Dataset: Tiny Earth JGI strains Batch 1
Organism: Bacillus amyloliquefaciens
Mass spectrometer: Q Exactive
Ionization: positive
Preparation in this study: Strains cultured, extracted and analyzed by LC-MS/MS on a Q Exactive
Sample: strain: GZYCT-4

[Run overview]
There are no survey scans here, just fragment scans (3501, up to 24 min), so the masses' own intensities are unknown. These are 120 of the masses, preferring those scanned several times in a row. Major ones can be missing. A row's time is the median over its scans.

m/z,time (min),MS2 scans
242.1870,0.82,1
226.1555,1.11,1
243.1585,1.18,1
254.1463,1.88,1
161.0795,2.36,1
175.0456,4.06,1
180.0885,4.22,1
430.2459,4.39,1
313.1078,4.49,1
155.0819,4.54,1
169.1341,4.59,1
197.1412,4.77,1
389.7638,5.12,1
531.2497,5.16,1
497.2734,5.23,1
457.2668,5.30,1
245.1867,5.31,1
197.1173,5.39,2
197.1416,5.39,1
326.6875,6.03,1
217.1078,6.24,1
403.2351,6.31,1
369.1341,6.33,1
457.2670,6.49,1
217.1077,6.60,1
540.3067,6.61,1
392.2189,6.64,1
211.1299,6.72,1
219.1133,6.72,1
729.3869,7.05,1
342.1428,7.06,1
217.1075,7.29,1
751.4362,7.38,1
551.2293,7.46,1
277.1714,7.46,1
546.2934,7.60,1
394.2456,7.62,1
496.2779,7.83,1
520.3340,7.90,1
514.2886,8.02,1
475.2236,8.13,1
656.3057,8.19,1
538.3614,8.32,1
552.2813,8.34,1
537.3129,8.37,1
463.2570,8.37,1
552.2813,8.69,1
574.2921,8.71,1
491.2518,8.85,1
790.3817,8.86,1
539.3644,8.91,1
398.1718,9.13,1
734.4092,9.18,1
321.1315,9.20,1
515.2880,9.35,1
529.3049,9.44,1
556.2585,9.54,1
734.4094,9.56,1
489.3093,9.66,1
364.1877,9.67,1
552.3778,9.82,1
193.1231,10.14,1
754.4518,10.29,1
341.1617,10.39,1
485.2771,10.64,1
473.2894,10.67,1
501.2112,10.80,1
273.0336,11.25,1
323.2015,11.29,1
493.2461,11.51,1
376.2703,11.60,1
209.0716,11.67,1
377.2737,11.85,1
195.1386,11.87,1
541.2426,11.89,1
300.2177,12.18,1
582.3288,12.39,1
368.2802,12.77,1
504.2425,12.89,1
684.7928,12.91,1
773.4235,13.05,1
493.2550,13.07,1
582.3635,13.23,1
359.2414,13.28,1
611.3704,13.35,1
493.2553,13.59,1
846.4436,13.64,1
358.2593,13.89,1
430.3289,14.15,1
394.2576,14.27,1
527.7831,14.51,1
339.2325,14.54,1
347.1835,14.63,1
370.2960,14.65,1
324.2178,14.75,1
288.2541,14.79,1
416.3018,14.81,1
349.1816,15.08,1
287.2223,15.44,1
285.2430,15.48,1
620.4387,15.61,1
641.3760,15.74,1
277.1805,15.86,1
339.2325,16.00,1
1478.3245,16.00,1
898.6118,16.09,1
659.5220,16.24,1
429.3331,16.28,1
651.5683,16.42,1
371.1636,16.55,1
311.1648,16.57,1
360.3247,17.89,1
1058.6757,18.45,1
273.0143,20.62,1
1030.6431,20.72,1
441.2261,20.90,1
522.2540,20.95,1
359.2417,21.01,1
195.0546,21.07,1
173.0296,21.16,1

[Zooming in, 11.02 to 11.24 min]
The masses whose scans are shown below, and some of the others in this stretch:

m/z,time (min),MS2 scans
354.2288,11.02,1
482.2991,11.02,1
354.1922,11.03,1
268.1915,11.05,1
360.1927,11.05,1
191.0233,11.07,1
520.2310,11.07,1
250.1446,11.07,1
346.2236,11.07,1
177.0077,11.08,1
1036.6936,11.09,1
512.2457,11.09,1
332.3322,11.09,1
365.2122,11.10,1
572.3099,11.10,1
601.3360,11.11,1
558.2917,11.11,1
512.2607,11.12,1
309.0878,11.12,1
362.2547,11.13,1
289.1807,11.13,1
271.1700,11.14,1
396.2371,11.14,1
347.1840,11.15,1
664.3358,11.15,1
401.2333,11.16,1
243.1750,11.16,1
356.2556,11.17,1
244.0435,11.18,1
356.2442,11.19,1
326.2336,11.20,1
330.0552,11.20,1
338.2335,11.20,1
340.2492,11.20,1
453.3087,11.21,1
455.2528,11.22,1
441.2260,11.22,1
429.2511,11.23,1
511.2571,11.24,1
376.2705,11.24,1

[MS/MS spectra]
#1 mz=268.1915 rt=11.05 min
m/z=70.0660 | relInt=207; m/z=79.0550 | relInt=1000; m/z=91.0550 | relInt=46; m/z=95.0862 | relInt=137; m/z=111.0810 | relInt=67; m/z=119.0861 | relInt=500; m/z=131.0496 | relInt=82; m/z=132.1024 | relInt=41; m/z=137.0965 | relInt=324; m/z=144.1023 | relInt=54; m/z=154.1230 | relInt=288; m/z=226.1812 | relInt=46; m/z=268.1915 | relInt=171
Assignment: Composition C15H26NO3+; not identified further.
Peak formulas, by exact mass:
70.0660 = C4H8N+
79.0550 = C6H7+
91.0550 = C7H7+
95.0862 = C7H11+
111.0810 = C7H11O+
119.0861 = C9H11+
131.0496 = C9H7O+
132.1024 = C6H14NO2+
137.0965 = C9H13O+
144.1023 = C7H14NO2+
154.1230 = C9H16NO+
226.1812 = C13H24NO2+ loss of C2H2O
268.1915 = precursor

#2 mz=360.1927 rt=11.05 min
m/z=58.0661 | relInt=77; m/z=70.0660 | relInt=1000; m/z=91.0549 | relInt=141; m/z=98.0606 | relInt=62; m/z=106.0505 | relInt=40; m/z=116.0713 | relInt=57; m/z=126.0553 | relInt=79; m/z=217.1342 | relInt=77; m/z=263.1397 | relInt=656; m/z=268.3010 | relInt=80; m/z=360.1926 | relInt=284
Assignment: Likely formula C19H25N3O4 ([M+H]+, ion C19H26N3O4+).
Chance of each structure for C19H25N3O4 [M+H]+:
Pro-Pro-Phe, O=C(O)C(Cc1ccccc1)NC(=O)C1CCCN1C(=O)C1CCCN1 8%
Pro-Phe-Pro, O=C(NC(Cc1ccccc1)C(=O)N1CCCC1C(=O)O)C1CCCN1 6%
other 86%
Peak formulas, by exact mass:
58.0661 = C3H8N+
70.0660 = C4H8N+
91.0549 = C7H7+
98.0606 = C5H8NO+
106.0505 = C3H8NO3+
116.0713 = C5H10NO2+
126.0553 = C6H8NO2+
217.1342 = C13H17N2O+
263.1397 = C14H19N2O3+ loss of C5H7NO
360.1926 = precursor

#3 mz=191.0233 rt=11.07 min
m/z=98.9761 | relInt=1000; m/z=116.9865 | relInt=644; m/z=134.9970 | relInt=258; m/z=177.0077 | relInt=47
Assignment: Reads as calcium adduct ion (CaC5H11O5+).

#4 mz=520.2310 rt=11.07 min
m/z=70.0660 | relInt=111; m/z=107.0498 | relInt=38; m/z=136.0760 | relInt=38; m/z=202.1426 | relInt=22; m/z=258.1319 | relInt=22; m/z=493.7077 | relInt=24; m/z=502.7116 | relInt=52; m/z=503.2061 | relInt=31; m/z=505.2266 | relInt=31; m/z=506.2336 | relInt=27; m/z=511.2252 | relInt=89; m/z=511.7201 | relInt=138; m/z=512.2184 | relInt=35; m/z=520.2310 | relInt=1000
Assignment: Precursor loses NH3 to 503.2061. Small ions: 136.0760 C8H10NO+, 107.0498 C7H7O+. Commonly read as 136.0760 (tyrosine immonium), though other structures fit.

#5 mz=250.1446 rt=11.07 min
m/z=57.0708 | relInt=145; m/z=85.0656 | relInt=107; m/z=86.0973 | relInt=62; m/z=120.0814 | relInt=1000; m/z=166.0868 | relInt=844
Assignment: Composition C14H20NO3+; not identified further.
Peak formulas, by exact mass:
57.0708 = C4H9+
85.0656 = C5H9O+
86.0973 = C5H12N+
120.0814 = C8H10N+
166.0868 = C9H12NO2+ loss of C5H8O

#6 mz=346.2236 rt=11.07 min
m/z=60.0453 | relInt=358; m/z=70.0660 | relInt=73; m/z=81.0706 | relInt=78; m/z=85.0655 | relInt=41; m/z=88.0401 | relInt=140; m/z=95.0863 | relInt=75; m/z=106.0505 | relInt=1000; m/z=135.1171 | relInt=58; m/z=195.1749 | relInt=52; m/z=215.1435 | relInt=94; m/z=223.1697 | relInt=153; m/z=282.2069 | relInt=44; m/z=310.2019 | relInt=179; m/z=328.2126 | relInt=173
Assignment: Likely formula C17H31NO6 ([M+H]+, ion C17H32NO6+).
Chance of each structure for C17H31NO6 [M+H]+:
O=C(O)CCCCCCCCCCCCC(=O)NC(CO)C(=O)O 44%
O=C(CCCO)CCCCCCCCCC(=O)NC(CO)C(=O)O (in silico) 3%
O=C(CCCCO)CCCCCCCCC(=O)NC(CO)C(=O)O (in silico) 3%
other 50%
Peak formulas, by exact mass:
60.0453 = C2H6NO+
70.0660 = C4H8N+
81.0706 = C6H9+
85.0655 = C5H9O+
88.0401 = C3H6NO2+
95.0863 = C7H11+
106.0505 = C3H8NO3+
135.1171 = C10H15+
195.1749 = C13H23O+
215.1435 = C15H19O+
223.1697 = C14H23O2+
282.2069 = C16H28NO3+ loss of CH2O2 + H2O
310.2019 = C17H28NO4+ loss of 2 H2O
328.2126 = C17H30NO5+ loss of H2O

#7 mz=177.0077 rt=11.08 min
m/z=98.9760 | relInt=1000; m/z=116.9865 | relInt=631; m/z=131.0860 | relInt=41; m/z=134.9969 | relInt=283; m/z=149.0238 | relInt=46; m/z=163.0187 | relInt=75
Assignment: Reads as calcium adduct ion (CaC4H9O5+).

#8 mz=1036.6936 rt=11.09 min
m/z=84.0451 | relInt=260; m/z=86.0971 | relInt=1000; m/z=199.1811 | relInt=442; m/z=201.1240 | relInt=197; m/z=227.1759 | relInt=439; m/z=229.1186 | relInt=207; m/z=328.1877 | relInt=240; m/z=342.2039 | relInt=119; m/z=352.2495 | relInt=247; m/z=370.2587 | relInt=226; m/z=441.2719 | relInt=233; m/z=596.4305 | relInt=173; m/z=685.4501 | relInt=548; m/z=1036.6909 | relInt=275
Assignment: Likely formula C53H93N7O13 ([M+H]+, ion C53H94N7O13+).
Peak formulas, by exact mass:
84.0451 = C4H6NO+
86.0971 = C5H12N+
199.1811 = C11H23N2O+
201.1240 = C9H17N2O3+
227.1759 = C12H23N2O2+
229.1186 = C10H17N2O4+
328.1877 = C15H26N3O5+
342.2039 = C16H28N3O5+
352.2495 = C20H34NO4+
1036.6909 = precursor

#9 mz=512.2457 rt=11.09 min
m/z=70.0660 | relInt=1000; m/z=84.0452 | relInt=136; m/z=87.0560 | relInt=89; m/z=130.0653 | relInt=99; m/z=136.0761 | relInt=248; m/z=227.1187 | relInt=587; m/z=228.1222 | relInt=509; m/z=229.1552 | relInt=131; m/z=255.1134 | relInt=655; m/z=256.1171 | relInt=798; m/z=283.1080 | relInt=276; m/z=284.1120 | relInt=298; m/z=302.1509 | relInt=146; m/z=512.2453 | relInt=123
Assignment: Small ions: 136.0761 C8H10NO+, 130.0653 C9H8N+, 87.0560 C3H7N2O+, 84.0452 C4H6NO+. Commonly read as 136.0761 (tyrosine immonium), though other structures fit.

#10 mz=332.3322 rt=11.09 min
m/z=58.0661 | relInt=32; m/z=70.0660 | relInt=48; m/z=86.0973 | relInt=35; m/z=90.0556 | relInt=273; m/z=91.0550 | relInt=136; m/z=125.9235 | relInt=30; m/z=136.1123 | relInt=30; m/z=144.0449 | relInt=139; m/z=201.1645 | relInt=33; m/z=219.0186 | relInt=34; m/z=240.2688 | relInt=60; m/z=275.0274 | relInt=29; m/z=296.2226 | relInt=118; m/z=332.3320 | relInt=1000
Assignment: Best ion formula, uncertain: C23H42N+.

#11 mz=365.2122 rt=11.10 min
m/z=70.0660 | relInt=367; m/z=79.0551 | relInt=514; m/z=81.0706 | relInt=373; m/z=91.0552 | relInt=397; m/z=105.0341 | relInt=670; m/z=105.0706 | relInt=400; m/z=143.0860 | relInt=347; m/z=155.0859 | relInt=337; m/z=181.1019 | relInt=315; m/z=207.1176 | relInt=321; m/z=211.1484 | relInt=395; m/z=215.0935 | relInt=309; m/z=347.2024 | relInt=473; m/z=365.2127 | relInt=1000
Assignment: Precursor loses H2O to 347.2024. Small ions: 155.0859 C12H11+, 143.0860 C11H11+, 105.0706 C8H9+, 81.0706 C6H9+.

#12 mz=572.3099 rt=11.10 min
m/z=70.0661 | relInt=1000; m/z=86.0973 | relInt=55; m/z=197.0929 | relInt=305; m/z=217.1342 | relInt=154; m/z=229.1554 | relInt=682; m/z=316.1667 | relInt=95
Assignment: Likely formula C29H41N5O7 ([M+H]+, ion C29H42N5O7+).
Peak formulas, by exact mass:
70.0661 = C4H8N+
86.0973 = C5H12N+
197.0929 = C9H13N2O3+
217.1342 = C13H17N2O+
229.1554 = C11H21N2O3+
316.1667 = C17H22N3O3+

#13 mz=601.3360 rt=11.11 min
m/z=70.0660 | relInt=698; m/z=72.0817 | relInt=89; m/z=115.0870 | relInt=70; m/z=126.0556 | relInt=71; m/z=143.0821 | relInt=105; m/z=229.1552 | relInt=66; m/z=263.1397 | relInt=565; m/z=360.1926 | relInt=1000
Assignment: Best ion formula, uncertain: C30H45N6O7+.
Peak formulas, by exact mass:
70.0660 = C4H8N+
72.0817 = C4H10N+
115.0870 = C5H11N2O+
126.0556 = C6H8NO2+
143.0821 = C6H11N2O2+
229.1552 = C11H21N2O3+
263.1397 = C14H19N2O3+
360.1926 = C19H26N3O4+

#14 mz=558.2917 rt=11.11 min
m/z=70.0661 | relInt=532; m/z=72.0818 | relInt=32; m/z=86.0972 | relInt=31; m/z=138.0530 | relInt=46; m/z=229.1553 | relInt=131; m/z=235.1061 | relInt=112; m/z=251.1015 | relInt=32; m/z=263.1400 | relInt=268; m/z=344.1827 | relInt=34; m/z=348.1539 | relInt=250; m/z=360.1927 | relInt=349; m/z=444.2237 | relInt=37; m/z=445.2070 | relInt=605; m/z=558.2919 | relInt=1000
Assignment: Likely formula C26H41N5O7 ([M+Na]+, ion C26H41N5NaO7+).
Peak formulas, by exact mass:
70.0661 = C4H8N+
72.0818 = C4H10N+
86.0972 = C5H12N+
138.0530 = C5H9NNaO2+
229.1553 = C11H21N2O3+
235.1061 = C10H16N2NaO3+
251.1015 = C10H16N2NaO4+
263.1400 = C14H19N2O3+
344.1827 = C15H26N3O6+
348.1539 = C15H23N3NaO5+
360.1927 = C19H26N3O4+
444.2237 = C20H31N5NaO5+
445.2070 = C20H30N4NaO6+
558.2919 = precursor

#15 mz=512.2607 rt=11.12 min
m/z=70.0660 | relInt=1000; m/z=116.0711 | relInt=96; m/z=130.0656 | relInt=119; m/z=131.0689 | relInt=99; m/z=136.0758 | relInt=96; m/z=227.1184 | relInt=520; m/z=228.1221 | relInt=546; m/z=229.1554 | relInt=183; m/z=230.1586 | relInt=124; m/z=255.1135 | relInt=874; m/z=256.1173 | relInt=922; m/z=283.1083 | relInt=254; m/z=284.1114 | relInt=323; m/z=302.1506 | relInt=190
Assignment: Small ions: 136.0758 C8H10NO+, 130.0656 C9H8N+, 116.0711 C5H10NO2+.

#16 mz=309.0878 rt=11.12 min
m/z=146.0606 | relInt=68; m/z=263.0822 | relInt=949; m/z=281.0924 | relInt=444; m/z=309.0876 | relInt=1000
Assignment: [M+H]+ of C17H12N2O4, probably Flazin, O=C(O)c1cc2c([nH]c3ccccc32)c(-c2ccc(CO)o2)n1.
Chance of each structure for C17H12N2O4 [M+H]+:
Flazin, O=C(O)c1cc2c([nH]c3ccccc32)c(-c2ccc(CO)o2)n1 76%
other 24%
Peak formulas, by exact mass:
146.0606 = C9H8NO+
263.0822 = C16H11N2O2+ loss of CH2O2
281.0924 = C16H13N2O3+ loss of CO
309.0876 = precursor

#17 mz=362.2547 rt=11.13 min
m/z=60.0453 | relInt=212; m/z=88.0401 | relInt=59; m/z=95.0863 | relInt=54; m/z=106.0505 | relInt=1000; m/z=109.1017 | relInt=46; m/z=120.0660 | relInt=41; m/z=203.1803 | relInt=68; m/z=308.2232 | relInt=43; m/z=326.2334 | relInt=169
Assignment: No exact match. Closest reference: 3-hydroxyhexadecanoyl serine, CCCCCCCCCCCCCC(O)CC(=O)NC(CO)C(=O)O ([M+H]+ 360.2744), shifted by +1.9793 (+O -CH2). Ion C18H36NO6+, neutral C18H35NO6. Treat the relationship as a lead only.
Peak formulas, by exact mass:
60.0453 = C2H6NO+
88.0401 = C3H6NO2+
95.0863 = C7H11+
106.0505 = C3H8NO3+
109.1017 = C8H13+
326.2334 = C18H32NO4+ loss of 2 H2O

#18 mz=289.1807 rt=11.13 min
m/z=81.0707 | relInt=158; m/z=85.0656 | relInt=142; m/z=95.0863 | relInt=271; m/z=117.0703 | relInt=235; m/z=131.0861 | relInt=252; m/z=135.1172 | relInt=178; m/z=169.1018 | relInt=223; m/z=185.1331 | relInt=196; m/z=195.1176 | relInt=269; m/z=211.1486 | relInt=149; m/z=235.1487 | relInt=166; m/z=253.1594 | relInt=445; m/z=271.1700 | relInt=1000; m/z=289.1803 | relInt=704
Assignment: Likely formula C18H24O3 ([M+H]+, ion C18H25O3+).
Chance of each structure for C18H24O3 [M+H]+:
CC12CCC3C4CCC(=O)C=C4C(O)CC3C1CCC2=O 19%
CC12CCC3C4CC(O)C(=O)C=C4CCC3C1CCC2=O 5%
CC12CCC3C(CCC45CC(=O)CCC34O5)C1CCC2=O 4%
Refisolone, CC12CCC3C(CCC4=CC(=O)CCC43O)C1CC1OC12 4%
CC12CCC34OC35CCC(=O)C=C5CCC4C1CCC2O 4%
other 64%
Peak formulas, by exact mass:
81.0707 = C6H9+
85.0656 = C5H9O+
95.0863 = C7H11+
117.0703 = C9H9+
131.0861 = C10H11+
135.1172 = C10H15+
169.1018 = C13H13+
185.1331 = C14H17+
195.1176 = C15H15+
211.1486 = C16H19+ loss of C2H6O3
235.1487 = C18H19+ loss of 3 H2O
253.1594 = C18H21O+ loss of 2 H2O
271.1700 = C18H23O2+ loss of H2O
289.1803 = precursor

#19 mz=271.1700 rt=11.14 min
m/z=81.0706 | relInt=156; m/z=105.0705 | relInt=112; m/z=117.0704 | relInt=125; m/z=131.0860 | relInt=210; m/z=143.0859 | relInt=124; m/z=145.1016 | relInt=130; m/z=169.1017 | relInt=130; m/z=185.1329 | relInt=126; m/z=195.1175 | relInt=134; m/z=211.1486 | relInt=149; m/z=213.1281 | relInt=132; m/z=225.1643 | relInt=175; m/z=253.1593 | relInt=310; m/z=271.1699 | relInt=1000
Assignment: Comes out with scan 18, and the two masses fit one molecule, C18H24O3, as [M+H]+ there and [M+H-H2O]+ here. So this ion is probably C18H23O2+.
Peak formulas, by exact mass:
81.0706 = C6H9+
105.0705 = C8H9+
117.0704 = C9H9+
131.0860 = C10H11+
143.0859 = C11H11+
145.1016 = C11H13+
169.1017 = C13H13+
185.1329 = C14H17+ loss of C4H6O2
195.1175 = C15H15+ loss of C3H8O2
211.1486 = C16H19+ loss of C2H4O2
213.1281 = C15H17O+ loss of C3H6O
225.1643 = C17H21+ loss of CH2O2
253.1593 = C18H21O+ loss of H2O
271.1699 = precursor

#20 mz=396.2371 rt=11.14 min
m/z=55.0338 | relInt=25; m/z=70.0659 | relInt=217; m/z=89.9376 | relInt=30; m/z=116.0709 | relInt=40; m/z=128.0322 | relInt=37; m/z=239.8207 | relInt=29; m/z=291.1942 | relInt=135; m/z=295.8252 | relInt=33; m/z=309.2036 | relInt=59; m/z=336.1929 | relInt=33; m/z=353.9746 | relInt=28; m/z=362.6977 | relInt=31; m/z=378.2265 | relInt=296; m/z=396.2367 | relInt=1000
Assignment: Precursor loses H2O to 378.2265. Small ions: 116.0709 C5H10NO2+, 70.0659 C4H8N+. Commonly read as 70.0659 (proline immonium), though other structures fit. Candidate ion formulas, none certain: C19H35NNaO6+, score 0.49.

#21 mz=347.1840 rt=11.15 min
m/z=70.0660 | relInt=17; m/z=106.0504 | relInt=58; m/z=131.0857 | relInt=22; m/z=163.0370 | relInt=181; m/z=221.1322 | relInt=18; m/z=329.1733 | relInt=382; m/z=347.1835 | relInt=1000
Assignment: Best ion formula, uncertain: C18H28NaO5+. A better scan would help confirm this.
Peak formulas, by exact mass:
131.0857 = C10H11+
163.0370 = C7H8NaO3+
329.1733 = C18H26NaO4+ loss of H2O
347.1835 = precursor

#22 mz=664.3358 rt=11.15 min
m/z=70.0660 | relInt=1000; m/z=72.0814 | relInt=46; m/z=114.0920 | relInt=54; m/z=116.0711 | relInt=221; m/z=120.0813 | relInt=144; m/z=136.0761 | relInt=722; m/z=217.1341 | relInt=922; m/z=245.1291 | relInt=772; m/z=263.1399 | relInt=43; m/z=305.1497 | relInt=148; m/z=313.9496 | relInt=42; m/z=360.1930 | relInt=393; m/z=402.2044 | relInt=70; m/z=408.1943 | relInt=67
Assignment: Likely formula C35H45N5O8 ([M+H]+, ion C35H46N5O8+). Likely class: Carboxylic acids and derivatives.
Chance of each structure for C35H45N5O8 [M+H]+:
CC(=O)NC(C(=O)NC(Cc1ccc(O)cc1)C(=O)N1CCCC1C(=O)NC(Cc1ccccc1)C(=O)N1CCCC1C(=O)O)C(C)C (in silico) 13%
other 87%
Peak formulas, by exact mass:
70.0660 = C4H8N+
72.0814 = C4H10N+
114.0920 = C6H12NO+
116.0711 = C5H10NO2+
120.0813 = C8H10N+
136.0761 = C8H10NO+
217.1341 = C13H17N2O+
245.1291 = C14H17N2O2+
263.1399 = C14H19N2O3+
305.1497 = C14H19N5O3+•
360.1930 = C19H26N3O4+
402.2044 = C21H28N3O5+
408.1943 = C23H26N3O4+

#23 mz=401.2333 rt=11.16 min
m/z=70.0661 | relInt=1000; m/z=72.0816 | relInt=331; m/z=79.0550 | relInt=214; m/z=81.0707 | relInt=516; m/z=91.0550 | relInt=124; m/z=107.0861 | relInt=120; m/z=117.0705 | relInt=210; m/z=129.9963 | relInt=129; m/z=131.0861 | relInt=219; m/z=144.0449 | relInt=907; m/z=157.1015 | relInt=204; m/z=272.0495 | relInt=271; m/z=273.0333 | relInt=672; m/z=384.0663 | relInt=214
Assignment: Small ions: 157.1015 C12H13+, 131.0861 C10H11+, 117.0705 C9H9+, 107.0861 C8H11+, 91.0550 C7H7+, 81.0707 C6H9+.

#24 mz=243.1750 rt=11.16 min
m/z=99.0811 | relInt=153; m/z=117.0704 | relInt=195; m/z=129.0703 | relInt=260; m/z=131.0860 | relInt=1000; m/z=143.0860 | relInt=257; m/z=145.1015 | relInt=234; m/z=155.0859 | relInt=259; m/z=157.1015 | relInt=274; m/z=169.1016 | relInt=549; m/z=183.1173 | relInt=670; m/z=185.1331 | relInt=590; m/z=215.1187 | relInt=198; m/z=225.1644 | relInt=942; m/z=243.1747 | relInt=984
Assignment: Composition C17H23O+; not identified further.
Peak formulas, by exact mass:
99.0811 = C6H11O+
117.0704 = C9H9+
129.0703 = C10H9+
131.0860 = C10H11+
143.0860 = C11H11+
145.1015 = C11H13+ loss of C6H10O
155.0859 = C12H11+ loss of C5H12O
157.1015 = C12H13+ loss of C5H10O
169.1016 = C13H13+ loss of C4H10O
183.1173 = C14H15+ loss of C3H8O
185.1331 = C14H17+ loss of C3H6O
225.1644 = C17H21+ loss of H2O
243.1747 = precursor

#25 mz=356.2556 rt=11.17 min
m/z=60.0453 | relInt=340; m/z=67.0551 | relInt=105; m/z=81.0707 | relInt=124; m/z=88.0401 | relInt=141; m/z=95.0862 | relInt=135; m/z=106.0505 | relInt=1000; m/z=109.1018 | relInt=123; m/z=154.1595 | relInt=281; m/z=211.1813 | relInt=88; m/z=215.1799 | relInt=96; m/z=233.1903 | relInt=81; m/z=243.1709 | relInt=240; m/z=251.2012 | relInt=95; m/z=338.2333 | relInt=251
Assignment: Likely formula C18H33N3O4 ([M+H]+, ion C18H34N3O4+). A better scan would help confirm this.
Peak formulas, by exact mass:
60.0453 = C2H6NO+
67.0551 = C5H7+
81.0707 = C6H9+
88.0401 = C3H6NO2+
95.0862 = C7H11+
106.0505 = C3H8NO3+
109.1018 = C8H13+
154.1595 = C10H20N+
211.1813 = C12H23N2O+
215.1799 = C16H23+
233.1903 = C16H25O+
243.1709 = C12H23N2O3+
251.2012 = C16H27O2+

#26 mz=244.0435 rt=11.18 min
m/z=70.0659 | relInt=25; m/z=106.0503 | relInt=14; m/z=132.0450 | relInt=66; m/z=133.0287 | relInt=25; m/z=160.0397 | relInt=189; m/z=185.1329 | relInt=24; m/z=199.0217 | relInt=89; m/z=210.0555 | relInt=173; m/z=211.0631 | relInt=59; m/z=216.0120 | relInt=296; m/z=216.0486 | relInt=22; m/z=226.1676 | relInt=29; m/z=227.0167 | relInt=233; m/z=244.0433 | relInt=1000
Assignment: Likely formula C13H9NO2S ([M+H]+, ion C13H10NO2S+).
Chance of each structure for C13H9NO2S [M+H]+:
3-ethylbenzo[f][1,2]benzothiazole-4,9-dione, CCc1nsc2c1C(=O)c1ccccc1C2=O 18%
N=C1CCSC2=C1C(=O)c1ccccc1C2=O (in silico) 5%
other 77%
Peak formulas, by exact mass:
132.0450 = C8H6NO+
133.0287 = C8H5O2+
160.0397 = C9H6NO2+ loss of C4H4S
199.0217 = C12H7OS+ loss of CH3NO
210.0555 = C13H8NO2+ loss of H2S
211.0631 = C13H9NO2+•
216.0120 = C11H6NO2S+ loss of C2H4
216.0486 = C12H10NOS+ loss of CO
227.0167 = C13H7O2S+ loss of NH3
244.0433 = precursor

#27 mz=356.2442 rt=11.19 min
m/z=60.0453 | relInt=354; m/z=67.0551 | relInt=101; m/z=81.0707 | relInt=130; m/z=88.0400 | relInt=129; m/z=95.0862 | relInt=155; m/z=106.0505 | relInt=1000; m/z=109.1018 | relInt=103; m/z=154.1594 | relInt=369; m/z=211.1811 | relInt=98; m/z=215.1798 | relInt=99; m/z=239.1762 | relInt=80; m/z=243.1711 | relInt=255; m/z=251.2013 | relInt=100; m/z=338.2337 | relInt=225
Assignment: Likely formula C19H33NO5 ([M+H]+, ion C19H34NO5+).
Peak formulas, by exact mass:
60.0453 = C2H6NO+
67.0551 = C5H7+
81.0707 = C6H9+
88.0400 = C3H6NO2+
95.0862 = C7H11+
106.0505 = C3H8NO3+
109.1018 = C8H13+
154.1594 = C10H20N+
215.1798 = C16H23+
251.2013 = C16H27O2+
338.2337 = C19H32NO4+ loss of H2O

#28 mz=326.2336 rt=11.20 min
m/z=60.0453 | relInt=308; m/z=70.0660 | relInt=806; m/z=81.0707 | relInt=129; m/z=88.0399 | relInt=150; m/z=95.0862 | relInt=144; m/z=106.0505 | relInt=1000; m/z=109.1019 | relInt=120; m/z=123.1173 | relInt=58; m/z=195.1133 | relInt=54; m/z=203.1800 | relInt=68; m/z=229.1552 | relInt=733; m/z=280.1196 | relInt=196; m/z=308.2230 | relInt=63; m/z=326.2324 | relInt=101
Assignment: Appears at about the same time as scan 17, and together they fit one molecule, C18H35NO6, as [M+H]+ there and [M+H-2H2O]+ here. So this ion is probably C18H32NO4+.
Peak formulas, by exact mass:
60.0453 = C2H6NO+
70.0660 = C4H8N+
81.0707 = C6H9+
88.0399 = C3H6NO2+
95.0862 = C7H11+
106.0505 = C3H8NO3+
109.1019 = C8H13+
123.1173 = C9H15+
203.1800 = C15H23+
308.2230 = C18H30NO3+ loss of H2O
326.2324 = precursor

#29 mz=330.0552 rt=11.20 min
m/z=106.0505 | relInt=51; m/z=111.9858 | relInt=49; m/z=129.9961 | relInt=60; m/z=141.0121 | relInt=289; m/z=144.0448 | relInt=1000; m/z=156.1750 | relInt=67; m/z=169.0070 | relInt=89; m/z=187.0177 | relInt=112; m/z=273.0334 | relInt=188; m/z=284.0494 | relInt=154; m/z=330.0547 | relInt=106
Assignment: [M+H]+ of C15H11N3O4S, probably Indolokine A3, O=C(O)CNC(=O)c1csc(C(=O)c2c[nH]c3ccccc23)n1. Likely class: Carboxylic acids and derivatives.
Chance of each structure for C15H11N3O4S [M+H]+:
Indolokine A3, O=C(O)CNC(=O)c1csc(C(=O)c2c[nH]c3ccccc23)n1 78%
other 22%
Peak formulas, by exact mass:
111.9858 = C4H2NOS+
129.9961 = C4H4NO2S+
141.0121 = C5H5N2OS+
144.0448 = C9H6NO+ (piece *C(=O)c1c[nH]c2ccccc12)
169.0070 = C6H5N2O2S+
273.0334 = C13H9N2O3S+ loss of C2H3NO
284.0494 = C14H10N3O2S+ loss of CH2O2
330.0547 = precursor

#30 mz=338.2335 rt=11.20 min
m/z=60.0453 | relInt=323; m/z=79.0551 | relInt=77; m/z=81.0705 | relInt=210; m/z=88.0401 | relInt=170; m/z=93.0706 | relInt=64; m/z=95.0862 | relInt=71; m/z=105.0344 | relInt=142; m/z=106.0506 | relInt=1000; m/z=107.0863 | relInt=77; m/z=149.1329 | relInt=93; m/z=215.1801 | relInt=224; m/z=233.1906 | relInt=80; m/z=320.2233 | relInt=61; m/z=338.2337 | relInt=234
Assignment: Composition C19H32NO4+; not identified further.
Peak formulas, by exact mass:
60.0453 = C2H6NO+
79.0551 = C6H7+
81.0705 = C6H9+
88.0401 = C3H6NO2+
93.0706 = C7H9+
95.0862 = C7H11+
105.0344 = C7H5O+
106.0506 = C3H8NO3+
107.0863 = C8H11+
149.1329 = C11H17+
215.1801 = C16H23+
233.1906 = C16H25O+
320.2233 = C19H30NO3+ loss of H2O
338.2337 = precursor

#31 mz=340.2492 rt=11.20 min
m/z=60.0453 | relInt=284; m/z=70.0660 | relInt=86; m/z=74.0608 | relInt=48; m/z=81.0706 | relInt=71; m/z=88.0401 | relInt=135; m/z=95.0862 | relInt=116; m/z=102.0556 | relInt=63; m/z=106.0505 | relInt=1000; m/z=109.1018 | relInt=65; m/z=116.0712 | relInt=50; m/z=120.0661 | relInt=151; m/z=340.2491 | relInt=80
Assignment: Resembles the [M+H-H2O]+ spectrum of 3-hydroxyhexadecanoyl serine (CCCCCCCCCCCCCC(O)CC(=O)NC(CO)C(=O)O, m/z 342.2639); the precursor differs by -H2. That gives C19H34NO4+. The link is tentative.
Peak formulas, by exact mass:
60.0453 = C2H6NO+
70.0660 = C4H8N+
81.0706 = C6H9+
88.0401 = C3H6NO2+
95.0862 = C7H11+
106.0505 = C3H8NO3+
109.1018 = C8H13+
116.0712 = C5H10NO2+
340.2491 = precursor

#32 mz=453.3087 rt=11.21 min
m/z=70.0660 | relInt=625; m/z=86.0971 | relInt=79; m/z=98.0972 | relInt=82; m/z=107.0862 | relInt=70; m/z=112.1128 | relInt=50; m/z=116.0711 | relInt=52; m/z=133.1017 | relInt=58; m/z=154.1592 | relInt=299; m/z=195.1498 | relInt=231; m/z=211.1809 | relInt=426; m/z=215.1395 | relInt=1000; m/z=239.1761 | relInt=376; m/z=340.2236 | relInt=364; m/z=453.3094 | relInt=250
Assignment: Likely formula C23H40N4O5 ([M+H]+, ion C23H41N4O5+).
Peak formulas, by exact mass:
70.0660 = C4H8N+
86.0971 = C5H12N+
98.0972 = C6H12N+
107.0862 = C8H11+
112.1128 = C7H14N+
116.0711 = C5H10NO2+
133.1017 = C10H13+
154.1592 = C10H20N+
195.1498 = C11H19N2O+
211.1809 = C12H23N2O+
215.1395 = C10H19N2O3+
239.1761 = C13H23N2O2+
340.2236 = C17H30N3O4+
453.3094 = precursor

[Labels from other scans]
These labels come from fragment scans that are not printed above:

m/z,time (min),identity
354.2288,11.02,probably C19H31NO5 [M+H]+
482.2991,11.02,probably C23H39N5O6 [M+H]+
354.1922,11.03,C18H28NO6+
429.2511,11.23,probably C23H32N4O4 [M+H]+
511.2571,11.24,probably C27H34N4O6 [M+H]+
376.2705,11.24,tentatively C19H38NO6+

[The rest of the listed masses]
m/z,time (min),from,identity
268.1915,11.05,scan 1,C15H26NO3+
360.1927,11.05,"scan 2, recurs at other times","probably C19H25N3O4 [M+H]+ (perhaps background, or a peak's tail)"
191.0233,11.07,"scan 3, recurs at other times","probably a calcium adduct ion (perhaps background, or a peak's tail)"
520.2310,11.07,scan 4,unassigned
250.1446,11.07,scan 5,C14H20NO3+
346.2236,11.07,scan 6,probably C17H31NO6 [M+H]+
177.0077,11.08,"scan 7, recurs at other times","probably a calcium adduct ion (perhaps background, or a peak's tail)"
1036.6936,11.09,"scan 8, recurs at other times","probably C53H93N7O13 [M+H]+ (perhaps background, or a peak's tail)"
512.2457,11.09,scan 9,unassigned
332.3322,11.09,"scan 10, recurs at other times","tentatively C23H42N+ (perhaps background, or a peak's tail)"
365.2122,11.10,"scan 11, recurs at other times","unassigned (perhaps background, or a peak's tail)"
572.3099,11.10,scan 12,probably C29H41N5O7 [M+H]+
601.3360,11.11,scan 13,tentatively C30H45N6O7+
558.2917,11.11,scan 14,probably C26H41N5O7 [M+Na]+
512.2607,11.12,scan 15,unassigned
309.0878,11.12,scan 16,"likely Flazin, C17H12N2O4 [M+H]+"
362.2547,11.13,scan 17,probably C18H35NO6 [M+H]+
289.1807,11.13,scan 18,probably C18H24O3 [M+H]+
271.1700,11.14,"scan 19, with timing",probably [M+H-H2O]+ of the molecule that gives 289.1807 (C18H24O3)
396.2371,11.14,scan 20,unassigned
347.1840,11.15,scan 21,tentatively C18H28NaO5+
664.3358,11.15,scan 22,probably C35H45N5O8 [M+H]+
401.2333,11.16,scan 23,unassigned
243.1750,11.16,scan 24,C17H23O+
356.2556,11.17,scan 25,probably C18H33N3O4 [M+H]+
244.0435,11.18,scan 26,probably C13H9NO2S [M+H]+
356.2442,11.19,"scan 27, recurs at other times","probably C19H33NO5 [M+H]+ (perhaps background, or a peak's tail)"
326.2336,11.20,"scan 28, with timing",probably [M+H-2H2O]+ of the molecule that gives 362.2547 (C18H35NO6)
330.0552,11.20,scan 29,"likely Indolokine A3, C15H11N3O4S [M+H]+"
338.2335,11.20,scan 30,C19H32NO4+
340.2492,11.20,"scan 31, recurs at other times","C19H34NO4+ (perhaps background, or a peak's tail)"
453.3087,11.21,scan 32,probably C23H40N4O5 [M+H]+
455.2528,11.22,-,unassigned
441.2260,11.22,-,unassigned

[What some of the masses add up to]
- At 11.13 min, 2 masses probably come from one molecule, C18H35NO6: 362.2547 [M+H]+ and 326.2336 [M+H-2H2O]+.
- At 11.13 min, 2 masses probably come from one molecule, C18H24O3: 289.1807 [M+H]+ and 271.1700 [M+H-H2O]+.